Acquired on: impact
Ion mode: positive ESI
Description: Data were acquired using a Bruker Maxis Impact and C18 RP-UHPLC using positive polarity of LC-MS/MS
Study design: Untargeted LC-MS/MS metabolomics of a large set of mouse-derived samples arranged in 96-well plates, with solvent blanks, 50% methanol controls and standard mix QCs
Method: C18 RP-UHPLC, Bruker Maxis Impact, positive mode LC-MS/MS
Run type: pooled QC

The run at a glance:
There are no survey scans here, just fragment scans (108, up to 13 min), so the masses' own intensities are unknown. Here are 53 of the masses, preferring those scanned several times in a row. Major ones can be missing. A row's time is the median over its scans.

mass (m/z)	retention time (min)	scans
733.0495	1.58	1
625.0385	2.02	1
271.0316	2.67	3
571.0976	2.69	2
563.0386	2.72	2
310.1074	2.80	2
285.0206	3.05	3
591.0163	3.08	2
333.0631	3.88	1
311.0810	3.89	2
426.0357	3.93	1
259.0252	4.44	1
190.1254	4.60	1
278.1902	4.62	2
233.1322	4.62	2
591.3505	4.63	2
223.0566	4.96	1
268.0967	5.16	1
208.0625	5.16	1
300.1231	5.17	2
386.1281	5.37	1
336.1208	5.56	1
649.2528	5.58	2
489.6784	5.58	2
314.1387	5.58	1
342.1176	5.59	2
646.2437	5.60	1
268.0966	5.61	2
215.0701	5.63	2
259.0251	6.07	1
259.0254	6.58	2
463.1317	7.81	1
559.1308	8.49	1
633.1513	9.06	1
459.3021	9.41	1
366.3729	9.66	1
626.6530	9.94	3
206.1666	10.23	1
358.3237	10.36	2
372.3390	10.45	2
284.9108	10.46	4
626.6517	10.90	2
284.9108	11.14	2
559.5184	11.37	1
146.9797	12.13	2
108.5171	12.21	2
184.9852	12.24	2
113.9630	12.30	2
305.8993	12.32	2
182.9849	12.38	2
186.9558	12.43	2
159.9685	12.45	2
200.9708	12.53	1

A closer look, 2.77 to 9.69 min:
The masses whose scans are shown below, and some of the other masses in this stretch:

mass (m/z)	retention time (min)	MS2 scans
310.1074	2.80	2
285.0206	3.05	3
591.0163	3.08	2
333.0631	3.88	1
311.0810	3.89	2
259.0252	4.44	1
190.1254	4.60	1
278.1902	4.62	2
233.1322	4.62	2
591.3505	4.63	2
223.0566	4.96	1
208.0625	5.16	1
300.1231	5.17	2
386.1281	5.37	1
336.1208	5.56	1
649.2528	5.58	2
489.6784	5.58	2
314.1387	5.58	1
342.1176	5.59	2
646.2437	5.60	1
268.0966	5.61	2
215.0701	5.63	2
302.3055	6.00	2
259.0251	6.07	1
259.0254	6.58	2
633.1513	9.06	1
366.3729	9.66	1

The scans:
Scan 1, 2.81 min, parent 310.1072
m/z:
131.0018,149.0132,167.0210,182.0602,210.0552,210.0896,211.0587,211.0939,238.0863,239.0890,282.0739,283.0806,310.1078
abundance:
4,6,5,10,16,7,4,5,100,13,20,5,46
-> Ion formula probably C18H16NO4+.
Peaks: 310.1078 C18H16NO4+ precursor; 282.0739 C16H12NO4+ loss of C2H4; 238.0863 C15H12NO2+ loss of C3H4O2; 210.0896 C14H12NO+; 210.0552 C13H8NO2+; 182.0602 C12H8NO+

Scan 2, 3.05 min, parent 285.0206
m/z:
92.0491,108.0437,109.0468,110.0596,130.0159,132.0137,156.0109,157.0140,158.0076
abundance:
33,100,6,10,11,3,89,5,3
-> Neutral formula C10H9ClN4O2S ([M+H]+); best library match Sulfachloropyridazine, SMILES c1cc(N)ccc1S(=O)(=O)Nc1ccc(Cl)nn1. Class: Benzenoids > Benzene and substituted derivatives.
Peaks: 156.0109 C6H6NO2S+ (*S(=O)(=O)c1ccc(N)cc1); 130.0159 C4H5ClN3+ (*Nc1ccc(Cl)nn1); 110.0596 C6H8NO+; 108.0437 C6H6NO+; 92.0491 C6H6N+ (*c1ccc(N)cc1)

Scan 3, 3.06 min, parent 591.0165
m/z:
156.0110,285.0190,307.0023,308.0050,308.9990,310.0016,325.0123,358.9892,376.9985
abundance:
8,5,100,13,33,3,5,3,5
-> Comes out with scan 2, and together they fit one molecule, C10H9ClN4O2S, as [M+H]+ there and [2M+Na]+ here. So this ion is probably C20H18Cl2N8NaO4S2+.

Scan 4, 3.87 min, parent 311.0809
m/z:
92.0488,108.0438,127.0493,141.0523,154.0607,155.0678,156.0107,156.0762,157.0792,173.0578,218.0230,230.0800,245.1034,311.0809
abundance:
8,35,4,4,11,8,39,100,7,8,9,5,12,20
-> [M+H]+ of C12H14N4O4S, probably Sulfadimethoxine, COc1cc(NS(=O)(=O)c2ccc(N)cc2)nc(OC)n1. Class: Benzene and substituted derivatives.
Peaks: 311.0809 C12H15N4O4S+ precursor; 245.1034 C12H13N4O2+ loss of H2O2S; 218.0230 C6H8N3O4S+ (*S(=O)(=O)Nc1cc(OC)nc(OC)n1); 156.0762 C6H10N3O2+ (*Nc1cc(OC)nc(OC)n1); 156.0107 C6H6NO2S+ (*S(=O)(=O)c1ccc(N)cc1); 154.0607 C6H8N3O2+ (*Nc1cc(OC)nc(OC)n1); 108.0438 C6H6NO+; 92.0488 C6H6N+ (*c1ccc(N)cc1)
Chance of each structure for C12H14N4O4S [M+H]+: Sulfadimethoxine, COc1cc(NS(=O)(=O)c2ccc(N)cc2)nc(OC)n1: 0.79; sulphamoprine, COc1cc(OC)nc(NS(=O)(=O)c2ccc(N)cc2)n1: 0.09; Sulfadoxine, COc1ncnc(NS(=O)(=O)c2ccc(N)cc2)c1OC: 0.05; something else: 0.07

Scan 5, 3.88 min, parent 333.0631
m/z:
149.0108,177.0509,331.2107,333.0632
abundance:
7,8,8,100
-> Appears at about the same time as scan 4, and the two masses fit one molecule, C12H14N4O4S, as [M+H]+ there and [M+Na]+ here. That would make the ion C12H14N4NaO4S+.
Peaks: 333.0632 C12H14N4NaO4S+ precursor; 177.0509 C8H10NaO3+
Chance of each structure for C12H14N4O4S [M+Na]+: Sulfadoxine, COc1ncnc(NS(=O)(=O)c2ccc(N)cc2)c1OC: 0.32; something else: 0.68

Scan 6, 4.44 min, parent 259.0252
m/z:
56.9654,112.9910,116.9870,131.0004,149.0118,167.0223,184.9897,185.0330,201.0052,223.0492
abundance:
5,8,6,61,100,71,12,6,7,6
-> Reads as metal adduct ion.

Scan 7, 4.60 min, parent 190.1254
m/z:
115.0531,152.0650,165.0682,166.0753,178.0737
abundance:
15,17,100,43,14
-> Ion formula probably C9H20NOS+.

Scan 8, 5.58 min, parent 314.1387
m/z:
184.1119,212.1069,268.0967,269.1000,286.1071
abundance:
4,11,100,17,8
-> [M+H]+ of C18H19NO4, probably Coumarin 314, CCOC(=O)c1cc2cc3c4c(c2oc1=O)CCCN4CCC3. Class: Coumarins and derivatives.
Peaks: 286.1071 C16H16NO4+ loss of C2H4; 268.0967 C16H14NO3+ loss of C2H6O; 212.1069 C14H14NO+; 184.1119 C13H14N+
Chance of each structure for C18H19NO4 [M+H]+: Coumarin 314, CCOC(=O)c1cc2cc3c4c(c2oc1=O)CCCN4CCC3: 0.89; something else: 0.11

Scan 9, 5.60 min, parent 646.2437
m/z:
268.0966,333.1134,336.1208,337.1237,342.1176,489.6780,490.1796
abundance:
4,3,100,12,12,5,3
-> Tentative formulas, best first: C39H36NO8+ 0.13. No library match.

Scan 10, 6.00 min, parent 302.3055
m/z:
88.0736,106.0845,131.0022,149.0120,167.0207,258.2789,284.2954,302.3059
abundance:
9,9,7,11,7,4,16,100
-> Composition C18H40NO2+; not identified further. This scan alone may not settle the call.

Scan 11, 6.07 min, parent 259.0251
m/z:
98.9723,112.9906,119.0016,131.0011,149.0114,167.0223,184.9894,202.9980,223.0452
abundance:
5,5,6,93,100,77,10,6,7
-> Reads as metal adduct ion.

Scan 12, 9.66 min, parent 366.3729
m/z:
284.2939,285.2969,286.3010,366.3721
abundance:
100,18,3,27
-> [M+H]+ of C24H47NO; a weak lead is N-cyclohexyloctadecanamide, CCCCCCCCCCCCCCCCCC(=O)NC1CCCCC1 or something close to it.
Peaks: 366.3721 C24H48NO+ precursor; 284.2939 C18H38NO+ loss of C6H10

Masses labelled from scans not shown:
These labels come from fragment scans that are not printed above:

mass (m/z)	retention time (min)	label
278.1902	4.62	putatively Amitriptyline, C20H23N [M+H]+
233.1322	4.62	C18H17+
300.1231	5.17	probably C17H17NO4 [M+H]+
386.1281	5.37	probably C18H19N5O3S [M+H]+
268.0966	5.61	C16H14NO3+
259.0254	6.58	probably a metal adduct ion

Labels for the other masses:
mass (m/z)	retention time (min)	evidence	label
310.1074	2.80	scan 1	tentatively C18H16NO4+
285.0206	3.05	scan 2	putatively Sulfachloropyridazine, C10H9ClN4O2S [M+H]+, often an added standard
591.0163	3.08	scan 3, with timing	probably [2M+Na]+ of the molecule that gives 285.0206 (putatively Sulfachloropyridazine), often an added standard
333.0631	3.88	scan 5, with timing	probably [M+Na]+ of the molecule that gives 311.0810 (likely Sulfadimethoxine), often an added standard
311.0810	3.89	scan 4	likely Sulfadimethoxine, C12H14N4O4S [M+H]+, often an added standard
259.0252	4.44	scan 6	probably a metal adduct ion
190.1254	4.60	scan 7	tentatively C9H20NOS+
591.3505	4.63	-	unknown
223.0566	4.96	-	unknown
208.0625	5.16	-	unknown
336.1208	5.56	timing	probably [M+Na]+ of the molecule that gives 314.1387 (likely Coumarin 314), usually a lab contaminant
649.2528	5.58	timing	probably [2M+Na]+ of the molecule that gives 314.1387 (likely Coumarin 314), usually a lab contaminant
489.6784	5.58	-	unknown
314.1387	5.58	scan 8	likely Coumarin 314, C18H19NO4 [M+H]+, usually a lab contaminant
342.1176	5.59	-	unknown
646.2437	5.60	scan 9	unknown
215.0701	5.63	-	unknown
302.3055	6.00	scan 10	probably C18H40NO2+
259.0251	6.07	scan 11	probably a metal adduct ion
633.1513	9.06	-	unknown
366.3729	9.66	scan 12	tentatively N-cyclohexyloctadecanamide or an isomer, C24H47NO [M+H]+, usually a lab contaminant

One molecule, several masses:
- At 3.05 min, 2 masses probably come from one molecule, putatively Sulfachloropyridazine (C10H9ClN4O2S), often an added standard: 285.0206 [M+H]+ and 591.0163 [2M+Na]+.
- At 3.89 min, 2 masses probably come from one molecule, likely Sulfadimethoxine (C12H14N4O4S), often an added standard: 311.0810 [M+H]+ and 333.0631 [M+Na]+.
- At 5.58 min, 3 masses probably come from one molecule, likely Coumarin 314 (C18H19NO4), usually a lab contaminant: 314.1387 [M+H]+, 336.1208 [M+Na]+ and 649.2528 [2M+Na]+.